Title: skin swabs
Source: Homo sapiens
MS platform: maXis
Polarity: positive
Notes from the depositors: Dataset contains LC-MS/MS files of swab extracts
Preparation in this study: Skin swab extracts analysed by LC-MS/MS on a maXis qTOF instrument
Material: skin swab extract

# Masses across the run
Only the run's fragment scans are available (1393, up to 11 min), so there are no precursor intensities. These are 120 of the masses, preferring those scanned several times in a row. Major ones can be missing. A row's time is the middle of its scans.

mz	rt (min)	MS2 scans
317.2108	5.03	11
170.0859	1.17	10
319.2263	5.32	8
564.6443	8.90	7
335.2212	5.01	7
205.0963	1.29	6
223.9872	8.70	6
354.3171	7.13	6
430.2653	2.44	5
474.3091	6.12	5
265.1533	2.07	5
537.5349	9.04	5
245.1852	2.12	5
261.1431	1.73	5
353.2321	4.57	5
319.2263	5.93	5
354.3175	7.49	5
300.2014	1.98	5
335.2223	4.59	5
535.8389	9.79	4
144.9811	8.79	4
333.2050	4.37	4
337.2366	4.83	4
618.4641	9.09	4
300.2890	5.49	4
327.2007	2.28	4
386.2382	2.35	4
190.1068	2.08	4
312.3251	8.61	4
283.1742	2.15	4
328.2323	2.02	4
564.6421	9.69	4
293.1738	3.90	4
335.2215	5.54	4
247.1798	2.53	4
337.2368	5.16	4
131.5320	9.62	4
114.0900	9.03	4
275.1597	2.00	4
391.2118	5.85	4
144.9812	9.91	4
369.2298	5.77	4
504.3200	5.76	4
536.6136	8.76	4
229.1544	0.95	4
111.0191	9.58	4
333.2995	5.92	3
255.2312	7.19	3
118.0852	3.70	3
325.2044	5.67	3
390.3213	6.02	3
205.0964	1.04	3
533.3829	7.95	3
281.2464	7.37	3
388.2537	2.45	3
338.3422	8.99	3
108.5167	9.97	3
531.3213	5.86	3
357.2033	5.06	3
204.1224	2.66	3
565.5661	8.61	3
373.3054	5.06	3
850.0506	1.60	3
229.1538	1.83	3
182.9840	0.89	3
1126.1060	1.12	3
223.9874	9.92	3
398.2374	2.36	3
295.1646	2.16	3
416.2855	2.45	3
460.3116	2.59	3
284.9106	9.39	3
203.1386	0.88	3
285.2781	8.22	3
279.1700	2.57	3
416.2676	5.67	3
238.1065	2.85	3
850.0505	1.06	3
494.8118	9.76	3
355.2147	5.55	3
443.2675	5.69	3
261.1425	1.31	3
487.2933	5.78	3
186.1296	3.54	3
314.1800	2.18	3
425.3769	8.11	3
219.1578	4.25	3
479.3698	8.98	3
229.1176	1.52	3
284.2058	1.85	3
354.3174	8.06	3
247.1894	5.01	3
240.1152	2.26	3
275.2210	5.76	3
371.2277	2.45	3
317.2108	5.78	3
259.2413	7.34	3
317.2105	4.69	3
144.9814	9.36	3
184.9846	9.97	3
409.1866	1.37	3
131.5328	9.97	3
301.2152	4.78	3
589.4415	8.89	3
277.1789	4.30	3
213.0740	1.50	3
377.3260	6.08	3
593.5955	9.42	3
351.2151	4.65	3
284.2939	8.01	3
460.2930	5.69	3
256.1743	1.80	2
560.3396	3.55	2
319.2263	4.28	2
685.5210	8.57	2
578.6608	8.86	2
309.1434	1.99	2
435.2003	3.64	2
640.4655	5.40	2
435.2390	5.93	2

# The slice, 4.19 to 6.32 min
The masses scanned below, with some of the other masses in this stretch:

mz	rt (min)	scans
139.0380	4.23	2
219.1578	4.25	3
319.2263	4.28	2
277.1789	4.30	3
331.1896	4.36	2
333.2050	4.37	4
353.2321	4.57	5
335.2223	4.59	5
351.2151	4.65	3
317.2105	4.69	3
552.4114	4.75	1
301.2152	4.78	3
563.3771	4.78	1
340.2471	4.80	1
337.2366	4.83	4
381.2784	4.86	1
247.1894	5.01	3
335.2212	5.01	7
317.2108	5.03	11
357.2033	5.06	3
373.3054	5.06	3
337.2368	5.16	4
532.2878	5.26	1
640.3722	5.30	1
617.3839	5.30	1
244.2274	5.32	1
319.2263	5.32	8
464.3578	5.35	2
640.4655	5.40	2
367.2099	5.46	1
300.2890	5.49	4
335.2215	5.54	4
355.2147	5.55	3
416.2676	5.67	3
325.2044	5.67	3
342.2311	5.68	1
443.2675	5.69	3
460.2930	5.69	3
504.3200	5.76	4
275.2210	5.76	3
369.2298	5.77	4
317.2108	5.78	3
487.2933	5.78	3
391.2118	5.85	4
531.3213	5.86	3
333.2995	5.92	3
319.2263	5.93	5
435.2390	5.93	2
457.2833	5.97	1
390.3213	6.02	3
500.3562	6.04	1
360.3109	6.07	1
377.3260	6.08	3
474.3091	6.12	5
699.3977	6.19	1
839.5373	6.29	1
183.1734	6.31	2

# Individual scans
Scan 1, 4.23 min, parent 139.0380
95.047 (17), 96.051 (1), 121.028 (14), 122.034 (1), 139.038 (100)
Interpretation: The ion is C7H7O3+. A better scan would help confirm this.

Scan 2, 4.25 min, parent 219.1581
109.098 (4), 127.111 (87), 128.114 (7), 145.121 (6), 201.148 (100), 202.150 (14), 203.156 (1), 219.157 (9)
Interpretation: The ion is C11H23O4+. (p = 1.00). Likely class: Glycerolipids.
Fragment ions: 127.111 = C8H15O+ (loss of C3H8O3); 145.121 = C8H17O2+ (loss of C3H6O2); 201.148 = C11H21O3+ (loss of H2O); 219.157 = C11H23O4+ precursor

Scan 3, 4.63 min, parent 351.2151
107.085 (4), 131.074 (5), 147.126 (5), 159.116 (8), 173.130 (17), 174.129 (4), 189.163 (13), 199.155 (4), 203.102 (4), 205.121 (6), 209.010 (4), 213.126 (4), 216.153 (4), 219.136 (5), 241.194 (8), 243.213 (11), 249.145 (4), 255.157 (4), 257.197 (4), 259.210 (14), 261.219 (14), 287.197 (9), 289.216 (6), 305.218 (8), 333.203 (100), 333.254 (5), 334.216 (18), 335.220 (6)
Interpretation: C20H31O5+; most likely C20H30O5 as [M+H]+. No structure assigned. (p = 0.72).
Fragment ions: 159.116 = C12H15+; 173.130 = C13H17+; 189.163 = C14H21+; 205.121 = C13H17O2+; 219.136 = C14H19O2+; 241.194 = C18H25+; 243.213 = C18H27+; 261.219 = C18H29O+ (loss of C2H2O4); 287.197 = C19H27O2+ (loss of CH2O2 + H2O); 289.216 = C19H29O2+ (loss of CH2O3); 333.203 = C20H29O4+ (loss of H2O)

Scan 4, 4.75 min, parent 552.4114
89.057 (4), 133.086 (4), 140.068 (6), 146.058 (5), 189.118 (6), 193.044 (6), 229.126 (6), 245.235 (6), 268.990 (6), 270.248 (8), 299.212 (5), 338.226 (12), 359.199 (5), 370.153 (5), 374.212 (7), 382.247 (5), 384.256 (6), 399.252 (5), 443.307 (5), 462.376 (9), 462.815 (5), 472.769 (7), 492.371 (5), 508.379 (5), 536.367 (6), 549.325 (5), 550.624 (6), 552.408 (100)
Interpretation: Tentative composition C28H58NO9+. The call may need more than this one scan.

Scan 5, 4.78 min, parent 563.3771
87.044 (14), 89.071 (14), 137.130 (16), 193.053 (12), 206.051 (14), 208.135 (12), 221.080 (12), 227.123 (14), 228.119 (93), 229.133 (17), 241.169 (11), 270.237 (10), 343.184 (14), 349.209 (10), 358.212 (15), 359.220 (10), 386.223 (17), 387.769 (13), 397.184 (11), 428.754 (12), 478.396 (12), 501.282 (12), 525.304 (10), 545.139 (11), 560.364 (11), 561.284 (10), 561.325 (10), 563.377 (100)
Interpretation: Low-mass fragments fit 89.071 C3H9N2O+, 87.044 C4H7O2+.

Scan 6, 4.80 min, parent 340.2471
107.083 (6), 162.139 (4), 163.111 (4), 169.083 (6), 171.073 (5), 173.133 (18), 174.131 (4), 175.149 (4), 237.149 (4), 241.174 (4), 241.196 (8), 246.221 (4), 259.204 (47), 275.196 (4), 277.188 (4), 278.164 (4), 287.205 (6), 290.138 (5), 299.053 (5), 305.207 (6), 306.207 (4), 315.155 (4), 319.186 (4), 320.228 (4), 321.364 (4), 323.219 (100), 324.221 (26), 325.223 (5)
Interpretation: Tentative composition C19H34NO4+. (p = 0.87).
Fragment ions: 173.133 = C13H17+; 237.149 = C14H21O3+; 241.196 = C18H25+; 246.221 = C17H28N+ (loss of C2H6O4); 259.204 = C18H27O+; 306.207 = C18H28NO3+; 323.219 = C19H31O4+ (loss of NH3)

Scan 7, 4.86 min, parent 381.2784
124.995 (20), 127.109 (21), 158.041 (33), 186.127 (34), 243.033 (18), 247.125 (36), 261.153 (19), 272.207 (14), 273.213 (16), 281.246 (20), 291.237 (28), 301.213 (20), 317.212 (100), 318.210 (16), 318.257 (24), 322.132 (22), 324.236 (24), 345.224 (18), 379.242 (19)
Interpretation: Tentative composition C21H37N2O4+. This ion alone may not settle the call.

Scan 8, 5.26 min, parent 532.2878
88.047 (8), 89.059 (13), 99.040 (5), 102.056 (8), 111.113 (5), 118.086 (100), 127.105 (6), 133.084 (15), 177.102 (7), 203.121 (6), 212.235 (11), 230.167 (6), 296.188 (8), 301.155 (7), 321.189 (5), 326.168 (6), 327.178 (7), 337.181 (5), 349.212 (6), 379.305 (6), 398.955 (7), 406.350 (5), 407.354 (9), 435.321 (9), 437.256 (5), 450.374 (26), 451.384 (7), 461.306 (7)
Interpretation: Low-mass fragments fit 118.086 C5H12NO2+, 102.056 C4H8NO2+, 89.059 C4H9O2+.

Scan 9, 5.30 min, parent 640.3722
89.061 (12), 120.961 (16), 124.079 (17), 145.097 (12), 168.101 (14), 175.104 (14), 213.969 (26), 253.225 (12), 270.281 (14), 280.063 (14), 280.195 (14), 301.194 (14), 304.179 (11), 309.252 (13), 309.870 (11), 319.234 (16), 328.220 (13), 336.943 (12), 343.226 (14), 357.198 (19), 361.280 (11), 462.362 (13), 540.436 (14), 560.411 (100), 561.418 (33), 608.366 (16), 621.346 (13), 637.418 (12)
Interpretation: Low-mass fragments fit 89.061 C4H9O2+.

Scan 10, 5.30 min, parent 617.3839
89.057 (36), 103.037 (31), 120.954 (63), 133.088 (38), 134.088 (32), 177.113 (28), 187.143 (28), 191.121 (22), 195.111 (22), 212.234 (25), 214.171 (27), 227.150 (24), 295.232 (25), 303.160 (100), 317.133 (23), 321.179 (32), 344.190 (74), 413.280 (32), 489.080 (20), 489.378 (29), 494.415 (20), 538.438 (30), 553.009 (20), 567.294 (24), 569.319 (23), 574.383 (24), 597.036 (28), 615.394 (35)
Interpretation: Precursor loses HNCO to 574.383. Low-mass fragments fit 103.037 C4H7O3+.

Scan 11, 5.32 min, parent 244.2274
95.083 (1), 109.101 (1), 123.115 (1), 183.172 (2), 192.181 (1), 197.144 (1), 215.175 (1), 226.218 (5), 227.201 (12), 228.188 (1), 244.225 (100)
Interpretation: The ion is C14H30NO2+. (p = 1.00).
Fragment ions: 109.101 = C8H13+; 123.115 = C9H15+; 183.172 = C12H23O+ (loss of C2H7NO); 226.218 = C14H28NO+ (loss of H2O); 227.201 = C14H27O2+ (loss of NH3); 244.225 = C14H30NO2+ precursor

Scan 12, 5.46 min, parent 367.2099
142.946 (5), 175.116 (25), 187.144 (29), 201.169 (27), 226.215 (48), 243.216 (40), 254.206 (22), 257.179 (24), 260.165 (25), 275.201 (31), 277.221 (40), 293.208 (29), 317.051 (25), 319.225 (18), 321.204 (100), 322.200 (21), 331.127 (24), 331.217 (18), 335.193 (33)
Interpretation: Precursor loses CH2O2 to 321.204, C2H2O3 to 293.208, C6H12O6 to 187.144.

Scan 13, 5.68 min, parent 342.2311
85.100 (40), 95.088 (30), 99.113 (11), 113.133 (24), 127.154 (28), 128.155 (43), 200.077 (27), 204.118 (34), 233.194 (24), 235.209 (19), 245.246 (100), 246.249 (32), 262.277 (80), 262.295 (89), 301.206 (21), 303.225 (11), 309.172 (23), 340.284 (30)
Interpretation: Precursor loses SO3 to 262.277. Low-mass fragments fit 113.133 C8H17+, 85.100 C6H13+.

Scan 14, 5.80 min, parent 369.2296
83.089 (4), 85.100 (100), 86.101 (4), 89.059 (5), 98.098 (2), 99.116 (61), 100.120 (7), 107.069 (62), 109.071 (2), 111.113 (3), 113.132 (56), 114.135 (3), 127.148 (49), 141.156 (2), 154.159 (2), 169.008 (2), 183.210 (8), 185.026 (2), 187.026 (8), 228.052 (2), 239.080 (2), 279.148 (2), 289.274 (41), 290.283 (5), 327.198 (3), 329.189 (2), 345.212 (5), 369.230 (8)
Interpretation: C17H37O6S+; most likely C17H36O6S as [M+H]+. No structure assigned. (p = 0.95). Likely class: Organic sulfuric acids and derivatives.
Fragment ions: 85.100 = C6H13+; 89.059 = C4H9O2+; 99.116 = C7H15+; 107.069 = C4H11O3+; 113.132 = C8H17+; 127.148 = C9H19+; 183.210 = C13H27+; 289.274 = C17H37O3+ (loss of SO3); 369.230 = C17H37O6S+ precursor
Chance of each structure for C17H36O6S [M+H]+: 2-(2-tridecoxyethoxy)ethyl hydrogen sulfate, CCCCCCCCCCCCCOCCOCCOS(=O)(=O)O 27%; 2-(2-tridecan-2-yloxyethoxy)ethyl hydrogen sulfate, CCCCCCCCCCCC(C)OCCOCCOS(=O)(=O)O 7%; none of these 66%

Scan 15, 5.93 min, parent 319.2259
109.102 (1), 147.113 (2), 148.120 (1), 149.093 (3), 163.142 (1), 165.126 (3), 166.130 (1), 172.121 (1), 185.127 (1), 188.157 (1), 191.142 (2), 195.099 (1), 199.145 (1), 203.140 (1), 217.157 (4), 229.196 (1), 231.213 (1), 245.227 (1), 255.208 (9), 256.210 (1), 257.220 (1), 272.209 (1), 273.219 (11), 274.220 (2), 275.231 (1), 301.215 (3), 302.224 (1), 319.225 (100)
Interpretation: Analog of 7-oxo-13-epi-pimara-8,15-dien-18-oic acid (C=CC1(C)CCC2=C(C1)C(=O)CC1C(C)(C(=O)O)CCCC21C); mass difference +2.0157, +H2. That gives C20H30O3 ([M+H]+). The link is tentative.
Fragment ions: 109.102 = C8H13+; 165.126 = C11H17O+; 191.142 = C13H19O+; 199.145 = C15H19+; 217.157 = C15H21O+; 229.196 = C17H25+ (loss of C3H6O3); 245.227 = C18H29+ (loss of C2H2O3); 255.208 = C19H27+ (loss of CH2O2 + H2O); 273.219 = C19H29O+ (loss of CH2O2); 301.215 = C20H29O2+ (loss of H2O); 319.225 = C20H31O3+ precursor

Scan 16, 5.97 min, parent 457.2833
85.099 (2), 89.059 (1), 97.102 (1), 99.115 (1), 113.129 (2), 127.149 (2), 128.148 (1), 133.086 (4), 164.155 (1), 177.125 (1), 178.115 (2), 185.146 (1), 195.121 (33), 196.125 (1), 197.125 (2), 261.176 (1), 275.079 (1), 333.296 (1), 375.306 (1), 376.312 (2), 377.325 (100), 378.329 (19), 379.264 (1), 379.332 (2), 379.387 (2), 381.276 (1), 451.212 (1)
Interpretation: [M+H]+ of C21H44O8S; a weak lead is CCCCCCCCCCCCCOCCOCCOCCOCCOS(=O)(=O)O or something close to it. (p = 0.63). Likely class: Organic sulfuric acids and derivatives.
Fragment ions: 377.325 = C21H45O5+ (loss of SO3)

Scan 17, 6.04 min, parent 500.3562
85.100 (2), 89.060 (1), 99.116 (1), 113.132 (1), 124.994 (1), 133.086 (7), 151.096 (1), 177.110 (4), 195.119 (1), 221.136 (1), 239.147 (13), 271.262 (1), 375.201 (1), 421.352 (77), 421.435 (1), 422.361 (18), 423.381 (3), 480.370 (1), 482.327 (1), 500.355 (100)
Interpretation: Candidate ion formulas, none certain: C27H50NO7+ 0.48.

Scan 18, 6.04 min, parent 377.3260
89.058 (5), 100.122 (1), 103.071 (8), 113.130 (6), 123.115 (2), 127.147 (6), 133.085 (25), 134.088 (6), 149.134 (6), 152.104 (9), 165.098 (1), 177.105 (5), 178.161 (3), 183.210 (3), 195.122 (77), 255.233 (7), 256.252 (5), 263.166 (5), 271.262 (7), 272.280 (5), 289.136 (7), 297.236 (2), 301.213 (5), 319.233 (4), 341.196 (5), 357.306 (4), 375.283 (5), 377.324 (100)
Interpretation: C21H45O5+; most likely C21H44O5 as [M+H]+. No structure assigned. (p = 0.91). Likely class: Organooxygen compounds.
Fragment ions: 127.147 = C9H19+; 149.134 = C11H17+; 195.122 = C8H19O5+; 271.262 = C17H35O2+; 377.324 = C21H45O5+ precursor
Chance of each structure for C21H44O5 [M+H]+: 2-[2-[2-(2-tridecoxyethoxy)ethoxy]ethoxy]ethanol, CCCCCCCCCCCCCOCCOCCOCCOCCO 38%; 1-[2-[2-[2-(2-hexoxyethoxy)ethoxy]ethoxy]ethoxy]heptane, CCCCCCCOCCOCCOCCOCCOCCCCCC 4%; 2-[2-[2-(2-tridecan-7-yloxyethoxy)ethoxy]ethoxy]ethanol, CCCCCCC(CCCCCC)OCCOCCOCCOCCO 4%; 2-[2-[2-(2-tridecan-6-yloxyethoxy)ethoxy]ethoxy]ethanol, CCCCCCCC(CCCCC)OCCOCCOCCOCCO 4%; none of these 50%

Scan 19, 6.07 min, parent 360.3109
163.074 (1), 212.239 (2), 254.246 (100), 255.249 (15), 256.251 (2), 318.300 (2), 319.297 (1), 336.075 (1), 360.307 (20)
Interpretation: C20H42NO4+; most likely C20H41NO4 as [M+H]+. No structure assigned. (p = 0.99). Likely class: Carboxylic acids and derivatives.
Fragment ions: 254.246 = C16H32NO+; 360.307 = C20H42NO4+ precursor
Chance of each structure for C20H41NO4 [M+H]+: CCCCCCCCCCCCN(CCOCCOCCO)C(C)=O (in silico) 14%; none of these 86%

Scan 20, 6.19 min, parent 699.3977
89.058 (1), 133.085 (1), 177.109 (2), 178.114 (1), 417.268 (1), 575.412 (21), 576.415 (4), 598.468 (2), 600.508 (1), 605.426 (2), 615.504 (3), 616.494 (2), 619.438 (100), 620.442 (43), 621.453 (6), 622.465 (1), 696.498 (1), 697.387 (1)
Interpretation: C31H64NaO13S+; most likely C31H64O13S as [M+Na]+. No structure assigned. (p = 0.94). Likely class: Organic sulfuric acids and derivatives.
Fragment ions: 575.412 = C29H60NaO9+; 619.438 = C31H64NaO10+ (loss of SO3)
Chance of each structure for C31H64O13S [M+Na]+: CCCCCCCCCCCCCOCCOCCOCCOCCOCCOCCOCCOCCOCCOS(=O)(=O)O 49%; none of these 51%

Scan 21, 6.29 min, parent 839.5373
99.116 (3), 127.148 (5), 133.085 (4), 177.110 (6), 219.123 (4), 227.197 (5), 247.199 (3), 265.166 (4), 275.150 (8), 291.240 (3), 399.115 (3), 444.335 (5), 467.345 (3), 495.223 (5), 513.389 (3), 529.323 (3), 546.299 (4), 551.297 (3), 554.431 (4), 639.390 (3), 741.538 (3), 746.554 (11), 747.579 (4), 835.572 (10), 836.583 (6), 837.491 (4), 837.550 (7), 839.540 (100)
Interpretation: Low-mass fragments fit 127.148 C9H19+, 99.116 C7H15+.

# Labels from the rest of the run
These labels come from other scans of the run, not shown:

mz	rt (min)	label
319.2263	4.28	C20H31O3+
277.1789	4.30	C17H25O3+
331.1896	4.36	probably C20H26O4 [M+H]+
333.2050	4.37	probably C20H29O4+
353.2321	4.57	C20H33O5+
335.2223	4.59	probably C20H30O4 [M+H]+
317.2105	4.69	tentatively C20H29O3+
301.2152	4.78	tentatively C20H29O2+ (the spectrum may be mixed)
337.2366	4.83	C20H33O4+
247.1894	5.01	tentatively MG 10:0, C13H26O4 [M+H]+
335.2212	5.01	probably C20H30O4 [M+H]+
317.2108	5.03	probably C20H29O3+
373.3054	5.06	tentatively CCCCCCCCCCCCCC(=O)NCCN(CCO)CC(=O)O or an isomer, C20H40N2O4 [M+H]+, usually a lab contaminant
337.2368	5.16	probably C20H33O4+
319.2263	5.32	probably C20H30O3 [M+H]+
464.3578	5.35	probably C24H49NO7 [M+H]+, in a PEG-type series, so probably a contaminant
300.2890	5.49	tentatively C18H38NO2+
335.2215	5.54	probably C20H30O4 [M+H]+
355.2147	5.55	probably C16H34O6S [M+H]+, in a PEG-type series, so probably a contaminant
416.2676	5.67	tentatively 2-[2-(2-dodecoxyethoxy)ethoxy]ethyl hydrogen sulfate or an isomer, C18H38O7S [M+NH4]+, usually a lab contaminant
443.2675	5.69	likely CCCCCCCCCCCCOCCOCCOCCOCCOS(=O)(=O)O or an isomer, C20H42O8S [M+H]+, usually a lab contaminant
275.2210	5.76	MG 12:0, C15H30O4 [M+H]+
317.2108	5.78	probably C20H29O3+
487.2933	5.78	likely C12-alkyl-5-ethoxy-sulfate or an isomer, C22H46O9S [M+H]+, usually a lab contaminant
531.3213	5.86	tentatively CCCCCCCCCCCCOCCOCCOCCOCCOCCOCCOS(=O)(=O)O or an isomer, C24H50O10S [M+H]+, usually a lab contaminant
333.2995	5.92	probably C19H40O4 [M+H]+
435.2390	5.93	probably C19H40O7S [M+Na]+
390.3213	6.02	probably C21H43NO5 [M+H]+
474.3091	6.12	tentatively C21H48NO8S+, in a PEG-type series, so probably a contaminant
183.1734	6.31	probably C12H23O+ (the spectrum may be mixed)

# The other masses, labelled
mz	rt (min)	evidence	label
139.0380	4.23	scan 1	probably C7H7O3+
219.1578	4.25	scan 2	C11H23O4+
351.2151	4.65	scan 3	probably C20H30O5 [M+H]+
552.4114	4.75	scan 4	tentatively C28H58NO9+, in a PEG-type series, so probably a contaminant
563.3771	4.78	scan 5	no label
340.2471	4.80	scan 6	tentatively C19H34NO4+
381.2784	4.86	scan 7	tentatively C21H37N2O4+
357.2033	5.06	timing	probably [M+Na]+ of the molecule that gives 335.2212 (C20H30O4)
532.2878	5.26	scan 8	no label
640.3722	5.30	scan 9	no label
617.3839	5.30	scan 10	no label
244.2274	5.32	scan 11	C14H30NO2+
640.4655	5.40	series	likely an ethoxylated polymer, one of a series with steps of C2H4O
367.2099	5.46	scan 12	no label
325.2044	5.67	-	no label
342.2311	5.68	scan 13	no label
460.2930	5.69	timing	probably [M+NH4]+ of the molecule that gives 443.2675 (likely CCCCCCCCCCCCOCCOCCOCCOCCOS(=O)(=O)O or an isomer), usually a lab contaminant
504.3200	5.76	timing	probably [M+NH4]+ of the molecule that gives 487.2933 (likely C12-alkyl-5-ethoxy-sulfate or an isomer), usually a lab contaminant
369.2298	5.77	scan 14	probably C17H36O6S [M+H]+
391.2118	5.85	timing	probably [M+Na]+ of the molecule that gives 369.2298 (C17H36O6S)
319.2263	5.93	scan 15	probably C20H30O3 [M+H]+
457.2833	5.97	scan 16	tentatively CCCCCCCCCCCCCOCCOCCOCCOCCOS(=O)(=O)O or an isomer, C21H44O8S [M+H]+, usually a lab contaminant
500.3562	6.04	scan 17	no label
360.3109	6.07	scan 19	probably C20H41NO4 [M+H]+
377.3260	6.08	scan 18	probably C21H44O5 [M+H]+
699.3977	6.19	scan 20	probably C31H64O13S [M+Na]+
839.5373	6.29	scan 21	no label

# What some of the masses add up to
- At 5.01 min, 2 masses probably come from one molecule, C20H30O4: 335.2212 [M+H]+ and 357.2033 [M+Na]+.
- At 5.69 min, 2 masses probably come from one molecule, likely CCCCCCCCCCCCOCCOCCOCCOCCOS(=O)(=O)O or an isomer (C20H42O8S), usually a lab contaminant: 443.2675 [M+H]+ and 460.2930 [M+NH4]+.
- At 5.77 min, 2 masses probably come from one molecule, C17H36O6S: 369.2298 [M+H]+ and 391.2118 [M+Na]+.
- At 5.78 min, 2 masses probably come from one molecule, likely C12-alkyl-5-ethoxy-sulfate or an isomer (C22H46O9S), usually a lab contaminant: 487.2933 [M+H]+ and 504.3200 [M+NH4]+.